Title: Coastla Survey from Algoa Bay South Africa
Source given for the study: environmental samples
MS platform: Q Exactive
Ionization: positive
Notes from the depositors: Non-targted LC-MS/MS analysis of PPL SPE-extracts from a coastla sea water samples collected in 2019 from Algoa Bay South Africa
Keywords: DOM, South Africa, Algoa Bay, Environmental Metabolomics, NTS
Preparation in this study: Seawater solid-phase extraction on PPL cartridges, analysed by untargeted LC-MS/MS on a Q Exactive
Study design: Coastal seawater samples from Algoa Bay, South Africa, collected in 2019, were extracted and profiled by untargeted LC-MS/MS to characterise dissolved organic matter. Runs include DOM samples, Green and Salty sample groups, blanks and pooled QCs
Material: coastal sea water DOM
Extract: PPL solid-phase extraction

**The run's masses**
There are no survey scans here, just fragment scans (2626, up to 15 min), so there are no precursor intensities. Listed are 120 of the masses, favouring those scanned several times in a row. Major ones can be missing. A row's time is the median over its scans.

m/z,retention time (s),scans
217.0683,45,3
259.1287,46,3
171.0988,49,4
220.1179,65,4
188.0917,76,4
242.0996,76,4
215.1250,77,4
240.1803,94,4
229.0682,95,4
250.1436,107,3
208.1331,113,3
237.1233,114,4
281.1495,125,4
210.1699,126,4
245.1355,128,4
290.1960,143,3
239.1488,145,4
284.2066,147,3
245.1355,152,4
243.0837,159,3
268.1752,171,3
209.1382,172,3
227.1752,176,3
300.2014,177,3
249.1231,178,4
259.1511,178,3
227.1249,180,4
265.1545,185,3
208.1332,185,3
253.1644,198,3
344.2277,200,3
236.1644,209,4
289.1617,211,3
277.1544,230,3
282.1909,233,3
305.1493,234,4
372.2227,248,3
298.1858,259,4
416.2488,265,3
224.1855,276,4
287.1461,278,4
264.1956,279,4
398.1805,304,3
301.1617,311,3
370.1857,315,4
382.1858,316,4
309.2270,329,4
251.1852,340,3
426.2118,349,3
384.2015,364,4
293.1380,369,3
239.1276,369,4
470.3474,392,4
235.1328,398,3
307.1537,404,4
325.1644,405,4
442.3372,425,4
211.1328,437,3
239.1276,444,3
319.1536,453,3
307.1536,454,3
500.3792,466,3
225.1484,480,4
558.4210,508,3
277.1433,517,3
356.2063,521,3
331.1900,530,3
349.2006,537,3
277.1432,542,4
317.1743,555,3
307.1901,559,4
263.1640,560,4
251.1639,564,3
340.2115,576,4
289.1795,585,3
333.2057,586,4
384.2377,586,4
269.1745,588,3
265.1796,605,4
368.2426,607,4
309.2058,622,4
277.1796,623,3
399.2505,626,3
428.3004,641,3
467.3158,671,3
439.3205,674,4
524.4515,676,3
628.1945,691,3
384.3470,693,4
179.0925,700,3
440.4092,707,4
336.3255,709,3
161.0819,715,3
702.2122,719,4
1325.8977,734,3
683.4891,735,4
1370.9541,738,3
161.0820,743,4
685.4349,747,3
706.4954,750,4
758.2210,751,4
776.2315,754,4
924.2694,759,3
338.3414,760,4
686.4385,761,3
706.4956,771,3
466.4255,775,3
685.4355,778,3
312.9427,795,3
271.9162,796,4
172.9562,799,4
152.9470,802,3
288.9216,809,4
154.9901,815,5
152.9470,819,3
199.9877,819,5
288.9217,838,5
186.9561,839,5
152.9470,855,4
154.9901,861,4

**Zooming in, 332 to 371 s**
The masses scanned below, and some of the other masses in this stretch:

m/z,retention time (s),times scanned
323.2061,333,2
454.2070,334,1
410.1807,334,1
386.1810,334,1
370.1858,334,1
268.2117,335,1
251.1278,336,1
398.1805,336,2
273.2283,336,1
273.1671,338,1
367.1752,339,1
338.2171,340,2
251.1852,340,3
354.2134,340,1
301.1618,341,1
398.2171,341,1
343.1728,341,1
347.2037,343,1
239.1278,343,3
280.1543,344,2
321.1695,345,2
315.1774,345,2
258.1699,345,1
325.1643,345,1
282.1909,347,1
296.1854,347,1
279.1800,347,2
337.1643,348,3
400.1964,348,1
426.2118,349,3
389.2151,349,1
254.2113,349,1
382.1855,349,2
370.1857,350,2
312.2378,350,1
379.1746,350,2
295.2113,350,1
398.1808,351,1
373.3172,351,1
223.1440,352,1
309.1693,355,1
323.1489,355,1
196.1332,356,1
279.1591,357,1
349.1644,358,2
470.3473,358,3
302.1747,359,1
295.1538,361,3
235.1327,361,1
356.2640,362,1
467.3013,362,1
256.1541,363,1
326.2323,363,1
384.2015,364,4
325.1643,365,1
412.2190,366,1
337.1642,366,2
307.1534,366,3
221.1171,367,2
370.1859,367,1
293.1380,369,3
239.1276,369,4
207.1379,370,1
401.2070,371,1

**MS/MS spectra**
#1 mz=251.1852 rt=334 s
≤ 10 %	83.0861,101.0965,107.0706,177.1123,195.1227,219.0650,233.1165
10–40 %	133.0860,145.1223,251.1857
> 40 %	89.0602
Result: Putatively Tetraethyleneglycol monobutyl ether (C12H26O5, [M+H]+): CCCCOCCOCCOCCOCCO.
Peak assignments:
- m/z 251.1857 precursor
- m/z 195.1227 C8H19O5+ loss of C4H8
- m/z 177.1123 C8H17O4+ loss of C4H10O
- m/z 145.1223 C8H17O2+ loss of C4H10O3
- m/z 107.0706 C4H11O3+ loss of C8H16O2
- m/z 101.0965 C6H13O+ loss of C6H14O4
- m/z 89.0602 C4H9O2+ loss of C8H18O3
- m/z 83.0861 C6H11+

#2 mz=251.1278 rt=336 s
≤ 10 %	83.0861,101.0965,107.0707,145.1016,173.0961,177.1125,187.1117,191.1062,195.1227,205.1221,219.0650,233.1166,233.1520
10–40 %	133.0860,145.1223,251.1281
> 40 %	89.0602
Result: Composition C14H19O4+; not identified further.
Peak assignments:
- m/z 251.1281 precursor
- m/z 233.1166 C14H17O3+ loss of H2O
- m/z 205.1221 C13H17O2+ loss of CH2O2
- m/z 191.1062 C12H15O2+ loss of C2H4O2
- m/z 101.0965 C6H13O+ loss of C8H6O3
- m/z 83.0861 C6H11+ loss of C8H8O4

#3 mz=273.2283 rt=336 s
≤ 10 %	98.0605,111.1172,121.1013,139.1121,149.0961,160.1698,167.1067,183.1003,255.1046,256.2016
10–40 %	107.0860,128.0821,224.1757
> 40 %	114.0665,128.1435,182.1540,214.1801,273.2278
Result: Likely formula C13H28N4O2 ([M+H]+, ion C13H29N4O2+).
Peak assignments:
- m/z 273.2278 precursor
- m/z 256.2016 C13H26N3O2+ loss of NH3
- m/z 224.1757 C12H22N3O+
- m/z 214.1801 C12H24NO2+ loss of CH5N3
- m/z 182.1540 C11H20NO+ loss of C2H9N3O
- m/z 160.1698 C9H22NO+ loss of C4H7N3O
- m/z 149.0961 C10H13O+
- m/z 139.1121 C9H15O+ loss of C4H14N4O
- m/z 128.1435 C8H18N+ loss of C5H11N3O2
- m/z 128.0821 C5H10N3O+ loss of C8H19NO
- m/z 121.1013 C9H13+
- m/z 114.0665 C4H8N3O+ loss of C9H21NO
- m/z 111.1172 C8H15+ loss of C5H14N4O2
- m/z 107.0860 C8H11+
- m/z 98.0605 C5H8NO+ loss of C8H21N3O

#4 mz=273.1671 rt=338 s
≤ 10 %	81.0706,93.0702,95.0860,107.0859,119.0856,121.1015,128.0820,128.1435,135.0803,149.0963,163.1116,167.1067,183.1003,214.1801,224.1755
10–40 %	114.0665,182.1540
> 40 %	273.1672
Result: Elutes with scan 1, and together they fit one molecule, C12H26O5, as [M+H]+ there and [M+Na]+ here. The ion is then C12H26NaO5+.

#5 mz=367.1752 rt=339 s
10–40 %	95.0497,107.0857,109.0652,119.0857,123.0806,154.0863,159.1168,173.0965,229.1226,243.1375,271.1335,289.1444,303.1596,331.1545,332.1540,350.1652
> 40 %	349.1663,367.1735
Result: Likely formula C19H26O7 ([M+H]+, ion C19H27O7+).
Peak assignments:
- m/z 367.1735 precursor
- m/z 331.1545 C19H23O5+ loss of 2 H2O
- m/z 303.1596 C18H23O4+ loss of CH2O2 + H2O
- m/z 289.1444 C17H21O4+ loss of C2H6O3
- m/z 271.1335 C17H19O3+
- m/z 243.1375 C16H19O2+ loss of C3H8O5
- m/z 229.1226 C15H17O2+ loss of C4H10O5
- m/z 173.0965 C12H13O+ loss of C7H14O6
- m/z 159.1168 C12H15+
- m/z 123.0806 C8H11O+
- m/z 119.0857 C9H11+
- m/z 109.0652 C7H9O+
- m/z 107.0857 C8H11+
- m/z 95.0497 C6H7O+

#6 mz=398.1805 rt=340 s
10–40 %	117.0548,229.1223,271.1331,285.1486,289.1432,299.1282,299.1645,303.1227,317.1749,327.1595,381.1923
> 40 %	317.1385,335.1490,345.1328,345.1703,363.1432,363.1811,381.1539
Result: Likely formula C19H24O8 ([M+NH4]+, ion C19H28NO8+).
Peak assignments:
- m/z 381.1539 C19H25O8+ loss of NH3
- m/z 363.1432 C19H23O7+ loss of H2O + NH3
- m/z 345.1328 C19H21O6+ loss of 2 H2O + NH3
- m/z 335.1490 C18H23O6+ loss of CH5NO2
- m/z 317.1385 C18H21O5+
- m/z 303.1227 C17H19O5+
- m/z 299.1282 C18H19O4+
- m/z 289.1432 C17H21O4+ loss of C2H7NO4
- m/z 285.1486 C18H21O3+
- m/z 271.1331 C17H19O3+
- m/z 229.1223 C15H17O2+ loss of C4H11NO6
- m/z 117.0548 C5H9O3+

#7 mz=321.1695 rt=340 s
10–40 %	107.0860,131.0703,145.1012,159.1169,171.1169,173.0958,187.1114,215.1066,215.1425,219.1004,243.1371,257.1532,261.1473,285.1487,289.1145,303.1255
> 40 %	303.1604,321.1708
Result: Likely formula C18H24O5 ([M+H]+, ion C18H25O5+).
Peak assignments:
- m/z 321.1708 precursor
- m/z 303.1604 C18H23O4+ loss of H2O
- m/z 285.1487 C18H21O3+ loss of 2 H2O
- m/z 257.1532 C17H21O2+ loss of CH2O2 + H2O
- m/z 215.1425 C15H19O+ loss of C3H6O4
- m/z 215.1066 C14H15O2+ loss of C4H10O3
- m/z 187.1114 C13H15O+ loss of C5H10O4
- m/z 173.0958 C12H13O+ loss of C6H12O4
- m/z 171.1169 C13H15+ loss of C5H10O5
- m/z 159.1169 C12H15+ loss of C6H10O5
- m/z 145.1012 C11H13+ loss of C7H12O5
- m/z 131.0703 C6H11O3+ loss of C12H14O2
- m/z 107.0860 C8H11+

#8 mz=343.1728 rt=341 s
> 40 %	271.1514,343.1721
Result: Best ion formula, uncertain: C15H28NaO7+. This ion alone may not settle the call.
Peak assignments:
- m/z 343.1721 precursor
- m/z 271.1514 C12H24NaO5+ loss of C3H4O2

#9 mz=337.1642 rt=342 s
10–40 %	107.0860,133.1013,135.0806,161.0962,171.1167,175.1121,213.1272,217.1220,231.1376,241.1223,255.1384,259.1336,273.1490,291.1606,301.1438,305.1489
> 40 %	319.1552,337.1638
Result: Composition C18H25O6+; not identified further.
Peak assignments:
- m/z 337.1638 precursor
- m/z 319.1552 C18H23O5+ loss of H2O
- m/z 301.1438 C18H21O4+ loss of 2 H2O
- m/z 273.1490 C17H21O3+ loss of CH2O2 + H2O
- m/z 259.1336 C16H19O3+ loss of C2H6O3
- m/z 255.1384 C17H19O2+
- m/z 241.1223 C16H17O2+
- m/z 231.1376 C15H19O2+ loss of C3H6O4
- m/z 217.1220 C14H17O2+ loss of C4H8O4
- m/z 213.1272 C15H17O+ loss of C3H8O5
- m/z 175.1121 C12H15O+ loss of C6H10O5
- m/z 171.1167 C13H15+ loss of C5H10O6
- m/z 161.0962 C11H13O+ loss of C7H12O5
- m/z 135.0806 C9H11O+
- m/z 107.0860 C8H11+

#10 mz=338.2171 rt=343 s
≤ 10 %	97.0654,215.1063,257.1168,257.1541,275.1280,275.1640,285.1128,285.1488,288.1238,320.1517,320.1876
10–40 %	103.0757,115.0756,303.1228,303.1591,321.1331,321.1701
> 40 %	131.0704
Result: Best ion formula, uncertain: C15H32NO7+. The call may need more than this one scan.
Peak assignments:
- m/z 131.0704 C6H11O3+
- m/z 115.0756 C6H11O2+
- m/z 103.0757 C5H11O2+
- m/z 97.0654 C6H9O+

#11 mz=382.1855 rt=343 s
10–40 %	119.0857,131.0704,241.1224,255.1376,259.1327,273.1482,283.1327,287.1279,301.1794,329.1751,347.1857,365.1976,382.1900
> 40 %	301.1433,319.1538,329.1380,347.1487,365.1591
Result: Composition C19H28NO7+; not identified further.
Peak assignments:
- m/z 382.1900 precursor
- m/z 365.1591 C19H25O7+ loss of NH3
- m/z 347.1487 C19H23O6+ loss of H2O + NH3
- m/z 329.1380 C19H21O5+ loss of 2 H2O + NH3
- m/z 319.1538 C18H23O5+ loss of CH5NO2
- m/z 301.1433 C18H21O4+
- m/z 287.1279 C17H19O4+
- m/z 283.1327 C18H19O3+
- m/z 273.1482 C17H21O3+ loss of C2H7NO4
- m/z 259.1327 C16H19O3+ loss of C3H9NO4
- m/z 255.1376 C17H19O2+
- m/z 241.1224 C16H17O2+
- m/z 131.0704 C6H11O3+
- m/z 119.0857 C9H11+

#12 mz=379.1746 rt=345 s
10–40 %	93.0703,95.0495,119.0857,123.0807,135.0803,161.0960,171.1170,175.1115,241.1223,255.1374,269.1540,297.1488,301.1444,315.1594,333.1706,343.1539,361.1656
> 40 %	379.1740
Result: Composition C20H27O7+; not identified further.
Peak assignments:
- m/z 379.1740 precursor
- m/z 361.1656 C20H25O6+ loss of H2O
- m/z 343.1539 C20H23O5+ loss of 2 H2O
- m/z 333.1706 C19H25O5+ loss of CH2O2
- m/z 315.1594 C19H23O4+ loss of CH2O2 + H2O
- m/z 301.1444 C18H21O4+ loss of C2H6O3
- m/z 297.1488 C19H21O3+
- m/z 269.1540 C18H21O2+ loss of C2H6O5
- m/z 255.1374 C17H19O2+ loss of C3H8O5
- m/z 241.1223 C16H17O2+ loss of C4H10O5
- m/z 175.1115 C12H15O+
- m/z 171.1170 C13H15+
- m/z 161.0960 C11H13O+
- m/z 135.0803 C9H11O+
- m/z 123.0807 C8H11O+
- m/z 119.0857 C9H11+
- m/z 95.0495 C6H7O+
- m/z 93.0703 C7H9+

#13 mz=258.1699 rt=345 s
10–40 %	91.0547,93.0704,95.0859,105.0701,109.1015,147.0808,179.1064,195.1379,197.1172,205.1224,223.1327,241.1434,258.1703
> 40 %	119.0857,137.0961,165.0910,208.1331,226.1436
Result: Composition C13H24NO4+; not identified further.
Peak assignments:
- m/z 258.1703 precursor
- m/z 241.1434 C13H21O4+ loss of NH3
- m/z 226.1436 C12H20NO3+ loss of CH4O
- m/z 223.1327 C13H19O3+ loss of H2O + NH3
- m/z 208.1331 C12H18NO2+
- m/z 205.1224 C13H17O2+ loss of 2 H2O + NH3
- m/z 197.1172 C11H17O3+ loss of C2H7NO
- m/z 195.1379 C12H19O2+ loss of CH5NO2
- m/z 179.1064 C11H15O2+
- m/z 165.0910 C10H13O2+
- m/z 147.0808 C10H11O+
- m/z 137.0961 C9H13O+ loss of C4H11NO3
- m/z 119.0857 C9H11+
- m/z 109.1015 C8H13+ loss of C5H11NO4
- m/z 105.0701 C8H9+
- m/z 95.0859 C7H11+ loss of C6H13NO4
- m/z 93.0704 C7H9+ loss of C6H15NO4
- m/z 91.0547 C7H7+

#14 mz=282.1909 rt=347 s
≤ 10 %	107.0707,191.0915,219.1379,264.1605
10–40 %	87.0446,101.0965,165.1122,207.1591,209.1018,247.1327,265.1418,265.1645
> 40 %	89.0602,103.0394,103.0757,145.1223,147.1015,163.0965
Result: Tentatively 2-[2-[2-(2-butoxyethoxy)ethoxy]ethoxy]acetic acid, CCCCOCCOCCOCCOCC(=O)O (C12H24O6, [M+NH4]+). Likely class: Carboxylic acids and derivatives.
Peak assignments:
- m/z 265.1645 C12H25O6+ loss of NH3
- m/z 209.1018 C8H17O6+ loss of C4H11N
- m/z 207.1591 C10H23O4+ loss of C2H5NO2
- m/z 165.1122 C7H17O4+ loss of C5H11NO2
- m/z 163.0965 C7H15O4+ loss of C5H13NO2
- m/z 147.1015 C7H15O3+ loss of C5H13NO3
- m/z 145.1223 C8H17O2+ loss of C4H11NO4
- m/z 107.0707 C4H11O3+ loss of C8H17NO3
- m/z 103.0757 C5H11O2+ loss of C7H17NO4
- m/z 103.0394 C4H7O3+
- m/z 101.0965 C6H13O+ loss of C6H15NO5
- m/z 89.0602 C4H9O2+ loss of C8H19NO4
- m/z 87.0446 C4H7O2+
Ranked candidates for C12H24O6 [M+NH4]+:
- 2-[2-[2-(2-butoxyethoxy)ethoxy]ethoxy]acetic acid, CCCCOCCOCCOCCOCC(=O)O, p=51%
- none of these, p=49%

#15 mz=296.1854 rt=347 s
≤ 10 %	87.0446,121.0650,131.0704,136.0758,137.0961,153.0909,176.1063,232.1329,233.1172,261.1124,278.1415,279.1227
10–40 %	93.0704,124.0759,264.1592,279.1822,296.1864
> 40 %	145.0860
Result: Composition C16H26NO4+; not identified further.
Peak assignments:
- m/z 296.1864 precursor
- m/z 264.1592 C15H22NO3+ loss of CH4O
- m/z 232.1329 C14H18NO2+
- m/z 145.0860 C7H13O3+ loss of C9H13NO
- m/z 137.0961 C9H13O+ loss of C7H13NO3
- m/z 136.0758 C8H10NO+ loss of C8H16O3
- m/z 131.0704 C6H11O3+ loss of C10H15NO
- m/z 124.0759 C7H10NO+ loss of C9H16O3
- m/z 121.0650 C8H9O+ loss of C8H17NO3
- m/z 93.0704 C7H9+
- m/z 87.0446 C4H7O2+

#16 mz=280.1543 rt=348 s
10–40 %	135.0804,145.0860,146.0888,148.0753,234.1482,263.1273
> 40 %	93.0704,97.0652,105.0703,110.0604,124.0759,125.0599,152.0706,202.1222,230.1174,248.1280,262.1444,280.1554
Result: Composition C15H22NO4+; not identified further.
Peak assignments:
- m/z 280.1554 precursor
- m/z 263.1273 C15H19O4+ loss of NH3
- m/z 262.1444 C15H20NO3+ loss of H2O
- m/z 248.1280 C14H18NO3+ loss of CH4O
- m/z 234.1482 C14H20NO2+ loss of CH2O2
- m/z 230.1174 C14H16NO2+
- m/z 202.1222 C13H16NO+ loss of C2H6O3
- m/z 152.0706 C8H10NO2+ loss of C7H12O2
- m/z 148.0753 C9H10NO+ loss of C6H12O3
- m/z 145.0860 C7H13O3+ loss of C8H9NO
- m/z 135.0804 C9H11O+ loss of C6H11NO3
- m/z 125.0599 C7H9O2+ loss of C8H13NO2
- m/z 124.0759 C7H10NO+ loss of C8H12O3
- m/z 110.0604 C6H8NO+ loss of C9H14O3
- m/z 105.0703 C8H9+ loss of C7H13NO4
- m/z 97.0652 C6H9O+ loss of C9H13NO3
- m/z 93.0704 C7H9+ loss of C8H13NO4

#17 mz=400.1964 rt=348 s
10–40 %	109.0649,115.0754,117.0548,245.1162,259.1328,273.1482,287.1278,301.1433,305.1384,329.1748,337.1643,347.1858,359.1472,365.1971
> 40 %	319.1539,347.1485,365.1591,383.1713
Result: Likely formula C19H26O8 ([M+NH4]+, ion C19H30NO8+).
Peak assignments:
- m/z 383.1713 C19H27O8+ loss of NH3
- m/z 365.1591 C19H25O7+ loss of H2O + NH3
- m/z 347.1485 C19H23O6+ loss of 2 H2O + NH3
- m/z 337.1643 C18H25O6+ loss of CH5NO2
- m/z 319.1539 C18H23O5+
- m/z 305.1384 C17H21O5+
- m/z 301.1433 C18H21O4+
- m/z 287.1278 C17H19O4+
- m/z 273.1482 C17H21O3+
- m/z 259.1328 C16H19O3+
- m/z 117.0548 C5H9O3+
- m/z 115.0754 C6H11O2+
- m/z 109.0649 C7H9O+

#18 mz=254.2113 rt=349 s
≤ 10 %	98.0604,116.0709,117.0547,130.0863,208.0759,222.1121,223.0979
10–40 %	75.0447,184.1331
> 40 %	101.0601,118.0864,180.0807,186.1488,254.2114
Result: Composition C15H28NO2+; not identified further.
Peak assignments:
- m/z 254.2114 precursor
- m/z 186.1488 C10H20NO2+ loss of C5H8
- m/z 184.1331 C10H18NO2+ loss of C5H10
- m/z 130.0863 C6H12NO2+ loss of C9H16
- m/z 118.0864 C5H12NO2+ loss of C10H16
- m/z 101.0601 C5H9O2+ loss of C10H19N
- m/z 75.0447 C3H7O2+ loss of C12H21N

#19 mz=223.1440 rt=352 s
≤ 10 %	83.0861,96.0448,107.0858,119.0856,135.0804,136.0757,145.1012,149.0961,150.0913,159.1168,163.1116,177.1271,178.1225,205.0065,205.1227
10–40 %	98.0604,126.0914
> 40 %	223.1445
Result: Composition C12H19N2O2+; not identified further.
Peak assignments:
- m/z 223.1445 precursor
- m/z 178.1225 C11H16NO+ loss of CH3NO
- m/z 163.1116 C11H15O+ loss of CH4N2O
- m/z 150.0913 C9H12NO+ loss of C3H7NO
- m/z 149.0961 C10H13O+ loss of C2H6N2O
- m/z 145.1012 C11H13+ loss of CH6N2O2
- m/z 136.0757 C8H10NO+ loss of C4H9NO
- m/z 135.0804 C9H11O+ loss of C3H8N2O
- m/z 126.0914 C7H12NO+ loss of C5H7NO
- m/z 119.0856 C9H11+ loss of C3H8N2O2
- m/z 107.0858 C8H11+ loss of C4H8N2O2
- m/z 98.0604 C5H8NO+ loss of C7H11NO
- m/z 96.0448 C5H6NO+ loss of C7H13NO
- m/z 83.0861 C6H11+ loss of C6H8N2O2

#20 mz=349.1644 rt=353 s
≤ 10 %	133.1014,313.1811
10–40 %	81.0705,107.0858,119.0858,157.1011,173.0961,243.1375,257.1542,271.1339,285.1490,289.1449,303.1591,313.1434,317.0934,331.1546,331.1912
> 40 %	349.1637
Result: Composition C19H25O6+; not identified further.
Peak assignments:
- m/z 349.1637 precursor
- m/z 331.1546 C19H23O5+ loss of H2O
- m/z 313.1434 C19H21O4+ loss of 2 H2O
- m/z 303.1591 C18H23O4+ loss of CH2O2
- m/z 285.1490 C18H21O3+ loss of CH2O2 + H2O
- m/z 271.1339 C17H19O3+ loss of C2H6O3
- m/z 257.1542 C17H21O2+ loss of C2H4O4
- m/z 243.1375 C16H19O2+ loss of C3H6O4
- m/z 173.0961 C12H13O+ loss of C7H12O5
- m/z 157.1011 C12H13+ loss of C7H12O6
- m/z 119.0858 C9H11+
- m/z 107.0858 C8H11+
- m/z 81.0705 C6H9+

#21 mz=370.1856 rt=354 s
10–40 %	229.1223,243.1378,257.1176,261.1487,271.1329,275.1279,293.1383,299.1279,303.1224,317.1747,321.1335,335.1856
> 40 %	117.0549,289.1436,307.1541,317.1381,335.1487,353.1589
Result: Likely formula C18H24O7 ([M+NH4]+, ion C18H28NO7+).
Peak assignments:
- m/z 353.1589 C18H25O7+ loss of NH3
- m/z 335.1487 C18H23O6+ loss of H2O + NH3
- m/z 321.1335 C17H21O6+
- m/z 317.1381 C18H21O5+ loss of 2 H2O + NH3
- m/z 307.1541 C17H23O5+ loss of CH5NO2
- m/z 303.1224 C17H19O5+
- m/z 299.1279 C18H19O4+
- m/z 293.1383 C16H21O5+ loss of C2H7NO2
- m/z 289.1436 C17H21O4+
- m/z 275.1279 C16H19O4+
- m/z 271.1329 C17H19O3+
- m/z 261.1487 C16H21O3+ loss of C2H7NO4
- m/z 257.1176 C16H17O3+
- m/z 243.1378 C16H19O2+
- m/z 229.1223 C15H17O2+
- m/z 117.0549 C5H9O3+

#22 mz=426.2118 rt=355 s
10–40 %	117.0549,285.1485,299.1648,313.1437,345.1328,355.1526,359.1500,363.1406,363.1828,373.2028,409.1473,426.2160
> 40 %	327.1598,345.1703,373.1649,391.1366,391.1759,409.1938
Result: Likely formula C21H28O8 ([M+NH4]+, ion C21H32NO8+).
Peak assignments:
- m/z 426.2160 precursor
- m/z 391.1759 C21H27O7+ loss of H2O + NH3
- m/z 373.1649 C21H25O6+ loss of 2 H2O + NH3
- m/z 359.1500 C20H23O6+
- m/z 345.1703 C20H25O5+
- m/z 345.1328 C19H21O6+
- m/z 327.1598 C20H23O4+
- m/z 313.1437 C19H21O4+
- m/z 299.1648 C19H23O3+
- m/z 285.1485 C18H21O3+
- m/z 117.0549 C5H9O3+

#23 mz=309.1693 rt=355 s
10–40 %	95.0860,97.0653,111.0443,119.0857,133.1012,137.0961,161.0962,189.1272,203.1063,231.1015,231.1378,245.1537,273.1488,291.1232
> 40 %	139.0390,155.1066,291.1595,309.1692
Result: Composition C17H25O5+; not identified further.
Peak assignments:
- m/z 309.1692 precursor
- m/z 291.1595 C17H23O4+ loss of H2O
- m/z 273.1488 C17H21O3+ loss of 2 H2O
- m/z 245.1537 C16H21O2+ loss of CH2O2 + H2O
- m/z 231.1378 C15H19O2+ loss of C2H6O3
- m/z 231.1015 C14H15O3+
- m/z 203.1063 C13H15O2+ loss of C4H10O3
- m/z 189.1272 C13H17O+ loss of C4H8O4
- m/z 161.0962 C11H13O+ loss of C6H12O4
- m/z 155.1066 C9H15O2+ loss of C8H10O3
- m/z 139.0390 C7H7O3+ loss of C10H18O2
- m/z 137.0961 C9H13O+ loss of C8H12O4
- m/z 119.0857 C9H11+ loss of C8H14O5
- m/z 111.0443 C6H7O2+ loss of C11H18O3
- m/z 97.0653 C6H9O+
- m/z 95.0860 C7H11+

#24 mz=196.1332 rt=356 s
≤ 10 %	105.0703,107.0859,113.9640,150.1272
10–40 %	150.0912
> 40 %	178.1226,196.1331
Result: Composition C11H18NO2+; not identified further.
Peak assignments:
- m/z 196.1331 precursor
- m/z 178.1226 C11H16NO+ loss of H2O
- m/z 150.0912 C9H12NO+ loss of C2H6O

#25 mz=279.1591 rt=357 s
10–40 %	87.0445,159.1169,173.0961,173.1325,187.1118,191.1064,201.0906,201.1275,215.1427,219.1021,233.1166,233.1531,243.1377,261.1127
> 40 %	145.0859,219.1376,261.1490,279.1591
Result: Composition C16H23O4+; not identified further.
Peak assignments:
- m/z 279.1591 precursor
- m/z 261.1490 C16H21O3+ loss of H2O
- m/z 243.1377 C16H19O2+ loss of 2 H2O
- m/z 233.1531 C15H21O2+ loss of CH2O2
- m/z 233.1166 C14H17O3+ loss of C2H6O
- m/z 219.1376 C14H19O2+ loss of C2H4O2
- m/z 219.1021 C13H15O3+ loss of C3H8O
- m/z 215.1427 C15H19O+ loss of CH2O2 + H2O
- m/z 201.1275 C14H17O+ loss of C2H6O3
- m/z 201.0906 C13H13O2+
- m/z 191.1064 C12H15O2+ loss of C4H8O2
- m/z 187.1118 C13H15O+ loss of C3H8O3
- m/z 173.1325 C13H17+ loss of C3H6O4
- m/z 173.0961 C12H13O+ loss of C4H10O3
- m/z 159.1169 C12H15+ loss of C4H8O4
- m/z 145.0859 C7H13O3+ loss of C9H10O
- m/z 87.0445 C4H7O2+ loss of C12H16O2

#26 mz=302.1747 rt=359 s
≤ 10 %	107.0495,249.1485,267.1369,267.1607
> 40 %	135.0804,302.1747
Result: Likely formula C18H20O3 ([M+NH4]+, ion C18H24NO3+). Likely class: Benzene and substituted derivatives.
Peak assignments:
- m/z 302.1747 precursor
- m/z 135.0804 C9H11O+ loss of C9H13NO2
- m/z 107.0495 C7H7O+ loss of C11H17NO2

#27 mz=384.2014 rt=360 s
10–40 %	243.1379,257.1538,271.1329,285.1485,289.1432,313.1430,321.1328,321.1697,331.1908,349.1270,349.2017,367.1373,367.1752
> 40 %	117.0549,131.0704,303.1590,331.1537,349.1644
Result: Likely formula C19H26O7 ([M+NH4]+, ion C19H30NO7+).
Peak assignments:
- m/z 367.1752 C19H27O7+ loss of NH3
- m/z 349.1644 C19H25O6+ loss of H2O + NH3
- m/z 331.1537 C19H23O5+ loss of 2 H2O + NH3
- m/z 321.1697 C18H25O5+ loss of CH5NO2
- m/z 321.1328 C17H21O6+
- m/z 313.1430 C19H21O4+
- m/z 303.1590 C18H23O4+
- m/z 289.1432 C17H21O4+
- m/z 285.1485 C18H21O3+
- m/z 271.1329 C17H19O3+
- m/z 257.1538 C17H21O2+
- m/z 243.1379 C16H19O2+
- m/z 131.0704 C6H11O3+
- m/z 117.0549 C5H9O3+

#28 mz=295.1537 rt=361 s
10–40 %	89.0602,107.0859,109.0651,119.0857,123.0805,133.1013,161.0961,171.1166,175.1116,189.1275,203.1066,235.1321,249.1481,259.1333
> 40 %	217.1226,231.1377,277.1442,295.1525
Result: Likely formula C16H22O5 ([M+H]+, ion C16H23O5+).
Peak assignments:
- m/z 295.1525 precursor
- m/z 277.1442 C16H21O4+ loss of H2O
- m/z 259.1333 C16H19O3+ loss of 2 H2O
- m/z 249.1481 C15H21O3+ loss of CH2O2
- m/z 235.1321 C14H19O3+ loss of C2H4O2
- m/z 231.1377 C15H19O2+ loss of CH2O2 + H2O
- m/z 217.1226 C14H17O2+ loss of C2H6O3
- m/z 203.1066 C13H15O2+ loss of C3H8O3
- m/z 189.1275 C13H17O+ loss of C3H6O4
- m/z 175.1116 C12H15O+ loss of C4H8O4
- m/z 171.1166 C13H15+ loss of C3H8O5
- m/z 161.0961 C11H13O+ loss of C5H10O4
- m/z 123.0805 C8H11O+ loss of C8H12O4
- m/z 119.0857 C9H11+ loss of C7H12O5
- m/z 109.0651 C7H9O+ loss of C9H14O4
- m/z 107.0859 C8H11+ loss of C8H12O5
- m/z 89.0602 C4H9O2+

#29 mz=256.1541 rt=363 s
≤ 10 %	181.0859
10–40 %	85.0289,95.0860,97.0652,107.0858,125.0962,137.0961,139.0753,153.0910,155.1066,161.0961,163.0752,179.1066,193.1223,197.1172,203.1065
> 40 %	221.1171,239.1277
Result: Composition C13H22NO4+; not identified further.
Peak assignments:
- m/z 239.1277 C13H19O4+ loss of NH3
- m/z 221.1171 C13H17O3+ loss of H2O + NH3
- m/z 203.1065 C13H15O2+ loss of 2 H2O + NH3
- m/z 197.1172 C11H17O3+ loss of C2H5NO
- m/z 193.1223 C12H17O2+ loss of CH5NO2
- m/z 181.0859 C10H13O3+ loss of C3H9NO
- m/z 179.1066 C11H15O2+ loss of C2H7NO2
- m/z 163.0752 C10H11O2+
- m/z 161.0961 C11H13O+
- m/z 155.1066 C9H15O2+ loss of C4H7NO2
- m/z 153.0910 C9H13O2+ loss of C4H9NO2
- m/z 139.0753 C8H11O2+ loss of C5H11NO2
- m/z 137.0961 C9H13O+ loss of C4H9NO3
- m/z 125.0962 C8H13O+ loss of C5H9NO3
- m/z 107.0858 C8H11+ loss of C5H11NO4
- m/z 97.0652 C6H9O+ loss of C7H13NO3
- m/z 95.0860 C7H11+ loss of C6H11NO4
- m/z 85.0289 C4H5O2+ loss of C9H17NO2

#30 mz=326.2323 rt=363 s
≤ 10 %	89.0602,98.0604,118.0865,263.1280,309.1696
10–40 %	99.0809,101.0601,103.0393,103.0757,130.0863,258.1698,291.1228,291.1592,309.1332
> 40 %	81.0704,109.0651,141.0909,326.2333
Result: Composition C18H32NO4+; not identified further.
Peak assignments:
- m/z 326.2333 precursor
- m/z 258.1698 C13H24NO4+ loss of C5H8
- m/z 141.0909 C8H13O2+ loss of C10H19NO2
- m/z 130.0863 C6H12NO2+ loss of C12H20O2
- m/z 118.0865 C5H12NO2+
- m/z 109.0651 C7H9O+
- m/z 103.0757 C5H11O2+
- m/z 103.0393 C4H7O3+
- m/z 101.0601 C5H9O2+
- m/z 99.0809 C6H11O+
- m/z 98.0604 C5H8NO+
- m/z 81.0704 C6H9+

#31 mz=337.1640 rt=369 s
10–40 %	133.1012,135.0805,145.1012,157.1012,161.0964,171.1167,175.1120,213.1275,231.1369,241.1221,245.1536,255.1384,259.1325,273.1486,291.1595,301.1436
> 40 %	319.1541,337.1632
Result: Composition C18H25O6+; not identified further.
Peak assignments:
- m/z 337.1632 precursor
- m/z 319.1541 C18H23O5+ loss of H2O
- m/z 301.1436 C18H21O4+ loss of 2 H2O
- m/z 291.1595 C17H23O4+ loss of CH2O2
- m/z 273.1486 C17H21O3+ loss of CH2O2 + H2O
- m/z 259.1325 C16H19O3+ loss of C2H6O3
- m/z 255.1384 C17H19O2+
- m/z 245.1536 C16H21O2+ loss of C2H4O4
- m/z 241.1221 C16H17O2+
- m/z 213.1275 C15H17O+ loss of C3H8O5
- m/z 175.1120 C12H15O+ loss of C6H10O5
- m/z 171.1167 C13H15+ loss of C5H10O6
- m/z 161.0964 C11H13O+ loss of C7H12O5
- m/z 157.1012 C12H13+ loss of C6H12O6
- m/z 145.1012 C11H13+ loss of C7H12O6
- m/z 135.0805 C9H11O+

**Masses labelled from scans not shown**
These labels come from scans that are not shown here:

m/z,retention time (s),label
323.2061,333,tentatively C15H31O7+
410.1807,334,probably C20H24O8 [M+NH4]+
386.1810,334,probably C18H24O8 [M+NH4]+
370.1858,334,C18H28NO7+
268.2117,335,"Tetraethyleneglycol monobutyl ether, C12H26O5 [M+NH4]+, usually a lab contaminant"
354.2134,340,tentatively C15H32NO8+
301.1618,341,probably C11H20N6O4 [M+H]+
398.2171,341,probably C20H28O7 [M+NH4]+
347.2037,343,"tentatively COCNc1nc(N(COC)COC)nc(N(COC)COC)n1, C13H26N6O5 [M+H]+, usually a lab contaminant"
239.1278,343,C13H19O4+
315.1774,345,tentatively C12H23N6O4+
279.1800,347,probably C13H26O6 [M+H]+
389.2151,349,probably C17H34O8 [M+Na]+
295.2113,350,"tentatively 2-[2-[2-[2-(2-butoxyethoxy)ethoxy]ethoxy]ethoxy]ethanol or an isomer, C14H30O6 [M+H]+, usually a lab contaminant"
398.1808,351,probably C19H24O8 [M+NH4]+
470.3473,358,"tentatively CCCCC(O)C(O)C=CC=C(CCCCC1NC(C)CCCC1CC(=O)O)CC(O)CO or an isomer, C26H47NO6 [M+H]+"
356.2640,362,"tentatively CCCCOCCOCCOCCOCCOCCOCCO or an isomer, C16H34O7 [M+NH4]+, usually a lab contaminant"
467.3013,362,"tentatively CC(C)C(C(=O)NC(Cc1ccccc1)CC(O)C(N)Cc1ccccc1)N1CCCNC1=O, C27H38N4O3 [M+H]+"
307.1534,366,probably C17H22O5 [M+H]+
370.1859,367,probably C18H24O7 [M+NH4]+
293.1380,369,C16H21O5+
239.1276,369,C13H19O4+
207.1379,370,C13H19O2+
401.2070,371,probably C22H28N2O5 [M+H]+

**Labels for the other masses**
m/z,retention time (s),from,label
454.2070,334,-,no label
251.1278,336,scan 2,C14H19O4+
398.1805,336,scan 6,probably C19H24O8 [M+NH4]+
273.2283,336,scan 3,probably C13H28N4O2 [M+H]+
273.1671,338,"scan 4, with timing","probably [M+Na]+ of the molecule that gives 251.1852 (putatively Tetraethyleneglycol monobutyl ether), usually a lab contaminant"
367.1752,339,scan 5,probably C19H26O7 [M+H]+
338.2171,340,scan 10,tentatively C15H32NO7+
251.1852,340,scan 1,"putatively Tetraethyleneglycol monobutyl ether, C12H26O5 [M+H]+, usually a lab contaminant"
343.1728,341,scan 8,tentatively C15H28NaO7+
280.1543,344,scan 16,C15H22NO4+
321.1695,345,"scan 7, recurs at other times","probably C18H24O5 [M+H]+ (perhaps background, or a peak's tail)"
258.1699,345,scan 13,C13H24NO4+
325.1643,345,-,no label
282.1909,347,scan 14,"tentatively 2-[2-[2-(2-butoxyethoxy)ethoxy]ethoxy]acetic acid, C12H24O6 [M+NH4]+, usually a lab contaminant"
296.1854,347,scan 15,C16H26NO4+
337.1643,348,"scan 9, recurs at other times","C18H25O6+ (perhaps background, or a peak's tail)"
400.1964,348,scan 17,probably C19H26O8 [M+NH4]+
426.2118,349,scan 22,probably C21H28O8 [M+NH4]+
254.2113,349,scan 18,C15H28NO2+
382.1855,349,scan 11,C19H28NO7+
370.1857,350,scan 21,probably C18H24O7 [M+NH4]+
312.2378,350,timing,"probably [M+NH4]+ of the molecule that gives 295.2113 (C14H30O6), usually a lab contaminant"
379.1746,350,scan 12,C20H27O7+
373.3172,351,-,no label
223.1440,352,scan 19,C12H19N2O2+
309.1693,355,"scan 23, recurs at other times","C17H25O5+ (perhaps background, or a peak's tail)"
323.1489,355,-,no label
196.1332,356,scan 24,C11H18NO2+
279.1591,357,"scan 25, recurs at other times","C16H23O4+ (perhaps background, or a peak's tail)"
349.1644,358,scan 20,C19H25O6+
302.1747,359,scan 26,probably C18H20O3 [M+NH4]+
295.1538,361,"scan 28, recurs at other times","probably C16H22O5 [M+H]+ (perhaps background, or a peak's tail)"
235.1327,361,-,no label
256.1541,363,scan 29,C13H22NO4+
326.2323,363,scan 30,C18H32NO4+
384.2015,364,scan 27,probably C19H26O7 [M+NH4]+
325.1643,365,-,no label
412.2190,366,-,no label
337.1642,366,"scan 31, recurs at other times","C18H25O6+ (perhaps background, or a peak's tail)"
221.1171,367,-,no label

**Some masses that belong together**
- At 340 s, 2 masses probably come from one molecule, putatively Tetraethyleneglycol monobutyl ether (C12H26O5), usually a lab contaminant: 251.1852 [M+H]+ and 273.1671 [M+Na]+.
- At 350 s, 2 masses probably come from one molecule, tentatively 2-[2-[2-[2-(2-butoxyethoxy)ethoxy]ethoxy]ethoxy]ethanol or an isomer (C14H30O6), usually a lab contaminant: 295.2113 [M+H]+ and 312.2378 [M+NH4]+.